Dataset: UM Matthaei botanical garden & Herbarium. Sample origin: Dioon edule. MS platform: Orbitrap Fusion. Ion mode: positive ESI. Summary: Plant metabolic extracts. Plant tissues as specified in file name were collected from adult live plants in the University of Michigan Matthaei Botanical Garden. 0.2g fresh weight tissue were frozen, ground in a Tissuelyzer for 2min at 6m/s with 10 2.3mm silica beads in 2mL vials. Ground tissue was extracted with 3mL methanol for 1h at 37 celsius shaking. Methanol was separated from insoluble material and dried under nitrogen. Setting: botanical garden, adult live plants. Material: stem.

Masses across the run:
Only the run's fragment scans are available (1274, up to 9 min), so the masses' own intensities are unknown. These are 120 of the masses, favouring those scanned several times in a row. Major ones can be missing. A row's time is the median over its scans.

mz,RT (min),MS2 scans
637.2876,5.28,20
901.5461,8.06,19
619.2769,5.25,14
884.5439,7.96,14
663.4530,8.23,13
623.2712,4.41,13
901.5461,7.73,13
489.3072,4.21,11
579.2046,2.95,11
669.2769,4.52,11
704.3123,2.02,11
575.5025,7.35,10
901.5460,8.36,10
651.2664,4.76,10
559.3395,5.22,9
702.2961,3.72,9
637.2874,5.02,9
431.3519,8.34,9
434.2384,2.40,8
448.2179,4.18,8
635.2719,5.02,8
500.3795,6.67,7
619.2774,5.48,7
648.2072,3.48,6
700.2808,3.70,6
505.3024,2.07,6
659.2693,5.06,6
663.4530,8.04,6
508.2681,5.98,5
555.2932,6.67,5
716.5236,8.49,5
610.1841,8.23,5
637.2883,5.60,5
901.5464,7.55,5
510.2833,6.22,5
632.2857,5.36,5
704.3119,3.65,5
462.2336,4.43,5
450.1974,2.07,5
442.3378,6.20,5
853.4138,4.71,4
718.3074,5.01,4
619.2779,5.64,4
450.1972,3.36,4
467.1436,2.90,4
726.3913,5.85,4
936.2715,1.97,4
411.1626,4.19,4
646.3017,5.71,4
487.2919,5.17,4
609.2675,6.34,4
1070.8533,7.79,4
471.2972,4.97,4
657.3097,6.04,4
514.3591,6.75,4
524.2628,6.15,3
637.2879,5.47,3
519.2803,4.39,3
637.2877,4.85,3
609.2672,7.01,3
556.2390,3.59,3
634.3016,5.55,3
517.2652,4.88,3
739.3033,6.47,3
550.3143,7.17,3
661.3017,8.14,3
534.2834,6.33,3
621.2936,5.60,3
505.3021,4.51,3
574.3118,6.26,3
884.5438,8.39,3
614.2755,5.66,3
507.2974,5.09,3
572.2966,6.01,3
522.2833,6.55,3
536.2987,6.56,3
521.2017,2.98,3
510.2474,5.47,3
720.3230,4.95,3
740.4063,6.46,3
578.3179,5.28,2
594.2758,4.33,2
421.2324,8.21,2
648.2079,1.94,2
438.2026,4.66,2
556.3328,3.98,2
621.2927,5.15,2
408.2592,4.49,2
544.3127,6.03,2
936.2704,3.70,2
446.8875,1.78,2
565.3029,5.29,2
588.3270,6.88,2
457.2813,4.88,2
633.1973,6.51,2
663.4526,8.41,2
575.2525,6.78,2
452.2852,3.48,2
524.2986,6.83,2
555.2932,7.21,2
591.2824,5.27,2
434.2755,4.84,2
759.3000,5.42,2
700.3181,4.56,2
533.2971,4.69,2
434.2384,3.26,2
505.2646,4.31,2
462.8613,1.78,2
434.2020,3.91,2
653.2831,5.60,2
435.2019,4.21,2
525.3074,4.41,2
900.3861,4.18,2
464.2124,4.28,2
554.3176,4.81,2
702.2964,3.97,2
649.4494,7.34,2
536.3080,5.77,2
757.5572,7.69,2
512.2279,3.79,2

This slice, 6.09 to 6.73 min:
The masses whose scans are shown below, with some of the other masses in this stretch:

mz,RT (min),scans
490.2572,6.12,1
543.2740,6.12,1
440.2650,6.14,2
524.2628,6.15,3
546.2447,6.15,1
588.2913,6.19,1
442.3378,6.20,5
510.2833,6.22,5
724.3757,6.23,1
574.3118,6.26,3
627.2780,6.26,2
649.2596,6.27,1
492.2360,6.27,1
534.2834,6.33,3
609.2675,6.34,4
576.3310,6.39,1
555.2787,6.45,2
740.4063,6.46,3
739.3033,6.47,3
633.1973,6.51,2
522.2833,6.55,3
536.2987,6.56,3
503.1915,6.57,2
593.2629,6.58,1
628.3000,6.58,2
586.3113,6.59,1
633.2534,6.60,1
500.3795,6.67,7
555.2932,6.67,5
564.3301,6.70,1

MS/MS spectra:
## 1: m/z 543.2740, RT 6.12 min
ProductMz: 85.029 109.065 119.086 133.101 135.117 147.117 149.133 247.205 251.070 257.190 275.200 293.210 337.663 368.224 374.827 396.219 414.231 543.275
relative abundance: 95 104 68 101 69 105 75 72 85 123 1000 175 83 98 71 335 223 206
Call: Precursor loses C5H7NO3 to 414.231. Small ions: 149.133 C11H17+, 147.117 C11H15+, 135.117 C10H15+, 133.101 C10H13+, 119.086 C9H11+, 109.065 C7H9O+, 85.029 C4H5O2+. No confident formula. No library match.

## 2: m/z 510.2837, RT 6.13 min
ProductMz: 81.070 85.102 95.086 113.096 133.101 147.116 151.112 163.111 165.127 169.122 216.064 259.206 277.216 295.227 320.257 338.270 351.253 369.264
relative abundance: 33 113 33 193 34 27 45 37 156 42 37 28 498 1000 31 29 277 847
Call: Small ions: 165.127 C11H17O+, 113.096 C7H13O+. Ranked ion formulas (unconfirmed): C30H40NO6+ 0.11; C23H45NO9P+ 0.10. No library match.

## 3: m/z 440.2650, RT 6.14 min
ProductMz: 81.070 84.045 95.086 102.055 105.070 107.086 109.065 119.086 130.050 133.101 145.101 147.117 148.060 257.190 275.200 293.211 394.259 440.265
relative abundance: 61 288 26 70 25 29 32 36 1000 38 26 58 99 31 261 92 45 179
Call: The ion is C23H38NO7+. Estimated probability 0.98. Class: Carboxylic acids and derivatives.
Annotated peaks: 81.070: C6H9+ | 84.045: C4H6NO+ | 102.055: C4H8NO2+ | 130.050: C5H8NO3+ | 147.117: C11H15+ | 148.060: C5H10NO4+ | 275.200: C18H27O2+ | 293.211: C18H29O3+ | 394.259: C22H36NO5+ loss of CH2O2 | 440.265: C23H38NO7+ precursor

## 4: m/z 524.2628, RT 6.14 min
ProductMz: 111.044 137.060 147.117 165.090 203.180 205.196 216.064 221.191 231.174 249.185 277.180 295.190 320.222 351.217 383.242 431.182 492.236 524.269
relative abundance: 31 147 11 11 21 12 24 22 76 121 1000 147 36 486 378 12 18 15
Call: Tentative composition C23H43NO10P+. This ion alone may not settle the call. Estimated probability 0.69.
Annotated peaks: 137.060: C8H9O2+ | 231.174: C16H23O+ | 249.185: C16H25O2+ | 277.180: C17H25O3+ | 295.190: C17H27O4+ | 351.217: C20H31O5+ | 383.242: C21H35O6+

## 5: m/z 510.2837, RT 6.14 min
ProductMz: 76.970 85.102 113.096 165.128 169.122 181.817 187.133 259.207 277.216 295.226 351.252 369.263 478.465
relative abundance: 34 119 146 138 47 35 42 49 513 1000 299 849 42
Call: Small ions: 165.128 C11H17O+, 113.096 C7H13O+, 85.102 C6H13+. Ranked ion formulas (unconfirmed): C23H45NO9P+ 0.13; C30H40NO6+ 0.12. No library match.

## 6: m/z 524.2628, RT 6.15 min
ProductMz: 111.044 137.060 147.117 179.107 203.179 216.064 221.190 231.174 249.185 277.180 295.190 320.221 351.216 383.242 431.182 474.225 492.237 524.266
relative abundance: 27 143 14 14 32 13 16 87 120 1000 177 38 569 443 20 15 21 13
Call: Tentative composition C23H43NO10P+. This ion alone may not settle the call. Estimated probability 0.71.
Annotated peaks: 137.060: C8H9O2+ | 231.174: C16H23O+ | 249.185: C16H25O2+ | 277.180: C17H25O3+ | 295.190: C17H27O4+ | 351.216: C20H31O5+ | 383.242: C21H35O6+ | 524.266: C23H43NO10P+ precursor

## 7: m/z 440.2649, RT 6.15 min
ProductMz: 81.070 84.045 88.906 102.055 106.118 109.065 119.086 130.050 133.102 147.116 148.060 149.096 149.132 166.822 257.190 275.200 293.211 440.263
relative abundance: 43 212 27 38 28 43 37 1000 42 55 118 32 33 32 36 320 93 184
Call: The ion is C23H38NO7+. Estimated probability 0.98.
Annotated peaks: 81.070: C6H9+ | 84.045: C4H6NO+ | 109.065: C7H9O+ | 130.050: C5H8NO3+ | 133.102: C10H13+ | 147.116: C11H15+ | 148.060: C5H10NO4+ | 275.200: C18H27O2+ | 293.211: C18H29O3+ | 440.263: C23H38NO7+ precursor

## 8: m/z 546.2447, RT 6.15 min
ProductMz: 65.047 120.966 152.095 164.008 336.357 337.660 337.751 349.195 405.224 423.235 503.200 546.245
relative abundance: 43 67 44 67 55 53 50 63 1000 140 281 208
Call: Likely formula C23H42NO10P ([M+Na]+, ion C23H42NNaO10P+). Estimated probability 0.90.
Annotated peaks: 164.008: C2H8NNaO4P+ | 405.224: C21H34NaO6+ | 423.235: C21H36NaO7+ | 546.245: C23H42NNaO10P+ precursor
Candidates for C23H42NO10P [M+Na]+, with the chance of each: CCCCCC(O)C=CC1C(O)CC(O)C1CC=CCC(=O)OC(CO)COP(=O)(O)OCCN (in silico) (20%) | something else (80%)

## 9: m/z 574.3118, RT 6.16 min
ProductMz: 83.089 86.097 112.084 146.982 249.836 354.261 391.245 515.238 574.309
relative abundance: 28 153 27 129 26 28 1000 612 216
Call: A weak lead: LPC 18:2;O2, C26H50NO9P, [M+Na]+. Estimated probability 0.66.
Annotated peaks: 86.097: C5H12N+ | 146.982: C2H5NaO4P+ | 391.245: C21H36NaO5+ | 515.238: C23H41NaO9P+ loss of C3H9N | 574.309: C26H50NNaO9P+ precursor

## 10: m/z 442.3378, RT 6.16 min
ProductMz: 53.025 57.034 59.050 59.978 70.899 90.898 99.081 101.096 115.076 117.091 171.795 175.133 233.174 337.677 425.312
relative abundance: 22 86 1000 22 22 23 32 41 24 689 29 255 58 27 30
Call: [M+NH4]+ of C21H44O8, probably PPG (7), CC(O)COC(C)COC(C)COC(C)COC(C)COC(C)COC(C)CO. Estimated probability 0.86.
Annotated peaks: 57.034: C3H5O+ | 59.050: C3H7O+ | 101.096: C6H13O+ | 117.091: C6H13O2+ | 175.133: C9H19O3+
Candidates for C21H44O8 [M+NH4]+, with the chance of each: PPG (7), CC(O)COC(C)COC(C)COC(C)COC(C)COC(C)COC(C)CO (86%) | CC(O)COCC(C)OCC(C)OCC(C)OCC(C)OCC(C)OCC(C)O (3%) | something else (11%)

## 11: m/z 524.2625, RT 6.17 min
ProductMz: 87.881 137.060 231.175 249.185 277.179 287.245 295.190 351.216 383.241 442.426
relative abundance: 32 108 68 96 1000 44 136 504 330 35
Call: Appears at about the same time as scan 8, and together they fit one molecule, C23H42NO10P, as [M+Na]+ there and [M+H]+ here. That would make the ion C23H43NO10P+.
Annotated peaks: 137.060: C8H9O2+ | 231.175: C16H23O+ | 249.185: C16H25O2+ | 277.179: C17H25O3+ | 295.190: C17H27O4+ | 351.216: C20H31O5+

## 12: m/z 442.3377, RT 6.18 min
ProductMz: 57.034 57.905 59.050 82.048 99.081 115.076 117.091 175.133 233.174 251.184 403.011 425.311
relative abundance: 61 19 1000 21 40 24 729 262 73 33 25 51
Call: [M+NH4]+ of C21H44O8, probably PPG (7), CC(O)COC(C)COC(C)COC(C)COC(C)COC(C)COC(C)CO. Estimated probability 0.86. Class: Organooxygen compounds.
Annotated peaks: 57.034: C3H5O+ | 59.050: C3H7O+ | 117.091: C6H13O2+ | 175.133: C9H19O3+ | 233.174: C12H25O4+ | 425.311: C21H45O8+ loss of NH3
Candidates for C21H44O8 [M+NH4]+, with the chance of each: PPG (7), CC(O)COC(C)COC(C)COC(C)COC(C)COC(C)COC(C)CO (86%) | CC(O)COCC(C)OCC(C)OCC(C)OCC(C)OCC(C)OCC(C)O (3%) | something else (11%)

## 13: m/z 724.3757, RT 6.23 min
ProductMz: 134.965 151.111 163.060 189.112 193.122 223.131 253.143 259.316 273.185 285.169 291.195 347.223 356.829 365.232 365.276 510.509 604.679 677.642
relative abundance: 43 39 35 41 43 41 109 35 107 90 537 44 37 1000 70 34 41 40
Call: Likely formula C33H54O16 ([M+NH4]+, ion C33H58NO16+). A better scan would help confirm this. Estimated probability 0.76.
Annotated peaks: 189.112: C9H17O4+ | 193.122: C12H17O2+ | 253.143: C14H21O4+ | 273.185: C18H25O2+ | 285.169: C15H25O5+ | 291.195: C18H27O3+ | 365.232: C21H33O5+

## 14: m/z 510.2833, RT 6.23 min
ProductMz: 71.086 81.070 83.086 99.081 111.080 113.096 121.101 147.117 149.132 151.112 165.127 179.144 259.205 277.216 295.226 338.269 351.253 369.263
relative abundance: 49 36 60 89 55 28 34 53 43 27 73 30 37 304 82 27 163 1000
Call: Formula C23H44NO9P ([M+H]+), rings plus double bonds: 3. No structure assigned.
Annotated peaks: 71.086: C5H11+ | 83.086: C6H11+ | 99.081: C6H11O+ | 111.080: C7H11O+ | 147.117: C11H15+ | 149.132: C11H17+ | 165.127: C11H17O+ | 277.216: C18H29O2+ | 295.226: C18H31O3+ | 351.253: C21H35O4+ | 369.263: C21H37O5+

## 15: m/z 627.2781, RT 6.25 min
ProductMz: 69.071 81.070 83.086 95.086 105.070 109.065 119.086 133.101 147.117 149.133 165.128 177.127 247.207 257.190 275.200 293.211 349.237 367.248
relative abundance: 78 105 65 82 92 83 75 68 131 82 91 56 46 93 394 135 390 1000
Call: The ion is C27H48O14P+. This ion alone may not settle the call. Estimated probability 0.95.
Annotated peaks: 69.071: C5H9+ | 81.070: C6H9+ | 83.086: C6H11+ | 95.086: C7H11+ | 105.070: C8H9+ | 109.065: C7H9O+ | 119.086: C9H11+ | 133.101: C10H13+ | 147.117: C11H15+ | 149.133: C11H17+ | 165.128: C11H17O+ | 177.127: C12H17O+ | 247.207: C17H27O+ | 257.190: C18H25O+ | 275.200: C18H27O2+ | 293.211: C18H29O3+ | 349.237: C21H33O4+ | 367.248: C21H35O5+

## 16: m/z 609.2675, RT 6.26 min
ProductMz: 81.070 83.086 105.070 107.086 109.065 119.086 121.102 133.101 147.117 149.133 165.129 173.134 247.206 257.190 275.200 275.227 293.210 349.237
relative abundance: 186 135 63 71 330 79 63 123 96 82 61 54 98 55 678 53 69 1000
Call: Likely formula C27H45O13P ([M+H]+, ion C27H46O13P+). Estimated probability 0.97.
Annotated peaks: 81.070: C6H9+ | 83.086: C6H11+ | 105.070: C8H9+ | 107.086: C8H11+ | 109.065: C7H9O+ | 119.086: C9H11+ | 121.102: C9H13+ | 133.101: C10H13+ | 147.117: C11H15+ | 149.133: C11H17+ | 173.134: C13H17+ | 247.206: C17H27O+ | 257.190: C18H25O+ | 275.200: C18H27O2+ | 349.237: C21H33O4+

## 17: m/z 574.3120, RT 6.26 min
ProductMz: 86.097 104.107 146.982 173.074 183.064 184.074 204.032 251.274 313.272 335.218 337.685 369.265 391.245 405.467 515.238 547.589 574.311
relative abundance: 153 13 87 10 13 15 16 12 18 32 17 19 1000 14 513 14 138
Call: A weak lead: LPC 18:2;O2, C26H50NO9P, [M+Na]+. A better scan would help confirm this. Estimated probability 0.61.
Annotated peaks: 86.097: C5H12N+ | 146.982: C2H5NaO4P+ | 391.245: C21H36NaO5+ | 515.238: C23H41NaO9P+ loss of C3H9N | 574.311: C26H50NNaO9P+ precursor

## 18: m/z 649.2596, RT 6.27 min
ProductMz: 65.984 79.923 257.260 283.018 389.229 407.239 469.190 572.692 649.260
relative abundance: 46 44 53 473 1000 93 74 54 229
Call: Tentative composition C29H47KNaO12+. This ion alone may not settle the call. Estimated probability 0.71.

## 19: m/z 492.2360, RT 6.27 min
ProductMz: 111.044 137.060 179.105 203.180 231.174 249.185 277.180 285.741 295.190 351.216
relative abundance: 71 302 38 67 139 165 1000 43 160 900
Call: Precursor loses C2H8NO4P to 351.216. Small ions: 137.060 C8H9O2+, 111.044 C6H7O2+. Ranked ion formulas (unconfirmed): C27H35NNaO6+ 0.16; C24H39KNO7+ 0.09. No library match.

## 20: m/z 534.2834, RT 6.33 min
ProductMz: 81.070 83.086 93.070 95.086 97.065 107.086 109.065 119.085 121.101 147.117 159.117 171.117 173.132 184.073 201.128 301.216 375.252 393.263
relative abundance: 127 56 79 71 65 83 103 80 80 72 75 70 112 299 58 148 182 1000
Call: The ion is C25H45NO9P+. A better scan would help confirm this. Estimated probability 0.92.
Annotated peaks: 81.070: C6H9+ | 83.086: C6H11+ | 93.070: C7H9+ | 95.086: C7H11+ | 97.065: C6H9O+ | 107.086: C8H11+ | 109.065: C7H9O+ | 119.085: C9H11+ | 121.101: C9H13+ | 147.117: C11H15+ | 159.117: C12H15+ | 171.117: C13H15+ | 173.132: C13H17+ | 184.073: C5H15NO4P+ | 201.128: C14H17O+ | 301.216: C20H29O2+ | 393.263: C23H37O5+

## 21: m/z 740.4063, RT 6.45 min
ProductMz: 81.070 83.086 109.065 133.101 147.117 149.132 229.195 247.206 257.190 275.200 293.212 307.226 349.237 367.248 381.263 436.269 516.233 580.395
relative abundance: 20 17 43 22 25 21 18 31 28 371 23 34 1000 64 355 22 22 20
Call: Tentative composition C34H62NO16+. Estimated probability 0.77.
Annotated peaks: 109.065: C7H9O+ | 275.200: C18H27O2+ | 349.237: C21H33O4+ | 367.248: C21H35O5+ | 381.263: C22H37O5+

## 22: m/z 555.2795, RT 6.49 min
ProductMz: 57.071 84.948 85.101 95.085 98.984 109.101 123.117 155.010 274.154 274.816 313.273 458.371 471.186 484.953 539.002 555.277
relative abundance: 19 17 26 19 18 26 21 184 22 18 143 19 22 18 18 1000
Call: Small ions: 123.117 C9H15+, 109.101 C8H13+, 95.085 C7H11+, 85.101 C6H13+. No confident formula. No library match.

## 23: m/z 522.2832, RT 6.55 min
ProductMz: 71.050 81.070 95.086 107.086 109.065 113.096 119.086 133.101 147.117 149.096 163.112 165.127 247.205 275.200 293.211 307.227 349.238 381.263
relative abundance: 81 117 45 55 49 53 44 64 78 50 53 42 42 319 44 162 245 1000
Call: Precursor loses C2H8NO4P to 381.263. Small ions: 163.112 C11H15O+, 147.117 C11H15+, 133.101 C10H13+, 113.096 C7H13O+, 107.086 C8H11+, 81.070 C6H9+. Ranked ion formulas (unconfirmed): C24H45NO9P+ 0.43. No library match.

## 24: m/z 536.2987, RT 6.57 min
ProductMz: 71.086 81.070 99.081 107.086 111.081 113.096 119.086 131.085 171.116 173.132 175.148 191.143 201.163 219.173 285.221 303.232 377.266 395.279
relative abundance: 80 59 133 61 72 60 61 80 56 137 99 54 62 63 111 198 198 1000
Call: Tentative composition C25H47NO9P+. A better scan would help confirm this. Estimated probability 0.74.
Annotated peaks: 71.086: C5H11+ | 81.070: C6H9+ | 99.081: C6H11O+ | 107.086: C8H11+ | 111.081: C7H11O+ | 113.096: C7H13O+ | 119.086: C9H11+ | 131.085: C10H11+ | 171.116: C13H15+ | 173.132: C13H17+ | 175.148: C13H19+ | 191.143: C13H19O+ | 201.163: C15H21+ | 285.221: C20H29O+ | 303.232: C20H31O2+ | 395.279: C23H39O5+

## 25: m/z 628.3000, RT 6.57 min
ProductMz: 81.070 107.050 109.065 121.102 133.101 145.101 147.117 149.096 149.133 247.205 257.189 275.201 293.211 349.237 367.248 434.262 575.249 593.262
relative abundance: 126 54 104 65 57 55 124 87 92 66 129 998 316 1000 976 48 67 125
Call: Precursor loses H2O + NH3 to 593.262. Small ions: 149.133 C11H17+, 149.096 C10H13O+, 147.117 C11H15+, 133.101 C10H13+, 121.102 C9H13+, 109.065 C7H9O+. No confident formula. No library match.

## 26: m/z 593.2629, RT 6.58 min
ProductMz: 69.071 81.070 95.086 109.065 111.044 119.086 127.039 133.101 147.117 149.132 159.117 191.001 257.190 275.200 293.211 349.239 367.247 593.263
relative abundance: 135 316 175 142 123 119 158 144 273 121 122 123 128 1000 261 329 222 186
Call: Small ions: 159.117 C12H15+, 149.132 C11H17+, 147.117 C11H15+, 133.101 C10H13+, 127.039 C6H7O3+, 119.086 C9H11+, 111.044 C6H7O2+, 109.065 C7H9O+, 95.086 C7H11+, 81.070 C6H9+. No confident formula. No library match.

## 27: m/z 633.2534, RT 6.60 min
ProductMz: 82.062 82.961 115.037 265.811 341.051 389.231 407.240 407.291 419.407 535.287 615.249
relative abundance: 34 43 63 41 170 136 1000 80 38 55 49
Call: Ranked ion formulas (unconfirmed): C27H46NaO13S+ 0.25. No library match.

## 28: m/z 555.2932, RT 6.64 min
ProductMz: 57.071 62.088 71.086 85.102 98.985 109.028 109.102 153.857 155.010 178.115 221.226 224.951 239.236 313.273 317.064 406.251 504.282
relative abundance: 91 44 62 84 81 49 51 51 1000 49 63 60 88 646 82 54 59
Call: A weak lead: LPI 16:0, C25H49O12P, [M+H-H2O]+. Estimated probability 0.70.
Annotated peaks: 57.071: C4H9+ | 71.086: C5H11+ | 85.102: C6H13+ | 98.985: H4O4P+ | 109.028: C6H5O2+ | 109.102: C8H13+ | 155.010: C3H8O5P+ | 221.226: C16H29+ | 313.273: C19H37O3+ | 317.064: C9H18O10P+

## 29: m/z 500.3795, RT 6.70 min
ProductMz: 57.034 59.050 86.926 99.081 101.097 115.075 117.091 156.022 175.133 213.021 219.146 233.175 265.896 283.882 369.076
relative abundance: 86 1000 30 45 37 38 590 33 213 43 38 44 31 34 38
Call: [M+NH4]+ of C24H50O9, probably PPG (8), CC(O)COC(C)COC(C)COC(C)COC(C)COC(C)COC(C)COC(C)CO. Estimated probability 0.72.
Annotated peaks: 57.034: C3H5O+ | 59.050: C3H7O+ | 99.081: C6H11O+ | 117.091: C6H13O2+ | 175.133: C9H19O3+ | 233.175: C12H25O4+
Candidates for C24H50O9 [M+NH4]+, with the chance of each: PPG (8), CC(O)COC(C)COC(C)COC(C)COC(C)COC(C)COC(C)COC(C)CO (72%) | CC(O)COC(C)COC(C)COC(C)COCC(C)OCC(C)OCC(C)OCC(C)O (6%) | something else (22%)

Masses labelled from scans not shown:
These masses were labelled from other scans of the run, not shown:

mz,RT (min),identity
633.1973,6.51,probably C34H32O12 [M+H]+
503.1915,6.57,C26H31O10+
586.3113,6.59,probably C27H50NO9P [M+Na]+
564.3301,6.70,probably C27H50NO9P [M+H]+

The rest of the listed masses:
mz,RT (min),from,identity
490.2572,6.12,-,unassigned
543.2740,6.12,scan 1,unassigned
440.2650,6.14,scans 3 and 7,C23H38NO7+
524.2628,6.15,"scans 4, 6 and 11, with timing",probably [M+H]+ of the molecule that gives 546.2447 (C23H42NO10P)
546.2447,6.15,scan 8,probably C23H42NO10P [M+Na]+
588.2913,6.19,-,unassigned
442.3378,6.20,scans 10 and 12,"likely PPG (7), C21H44O8 [M+NH4]+, usually a lab contaminant"
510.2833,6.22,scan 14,probably C23H44NO9P [M+H]+
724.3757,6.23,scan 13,probably C33H54O16 [M+NH4]+
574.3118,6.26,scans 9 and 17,"tentatively LPC 18:2;O2, C26H50NO9P [M+Na]+"
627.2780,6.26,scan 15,probably C27H48O14P+
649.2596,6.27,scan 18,tentatively C29H47KNaO12+
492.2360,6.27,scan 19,unassigned
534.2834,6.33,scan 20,probably C25H45NO9P+
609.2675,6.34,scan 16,probably C27H45O13P [M+H]+
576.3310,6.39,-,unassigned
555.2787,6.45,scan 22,unassigned
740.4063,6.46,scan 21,tentatively C34H62NO16+
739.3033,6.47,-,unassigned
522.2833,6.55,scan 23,unassigned
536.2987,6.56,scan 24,tentatively C25H47NO9P+
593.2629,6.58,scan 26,unassigned
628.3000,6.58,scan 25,unassigned
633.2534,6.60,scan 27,unassigned
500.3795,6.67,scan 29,"likely PPG (8), C24H50O9 [M+NH4]+, usually a lab contaminant"
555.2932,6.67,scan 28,"tentatively LPI 16:0, C25H49O12P [M+H-H2O]+"

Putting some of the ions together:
- At 6.15 min, 2 masses probably come from one molecule, C23H42NO10P: 546.2447 [M+Na]+ and 524.2628 [M+H]+.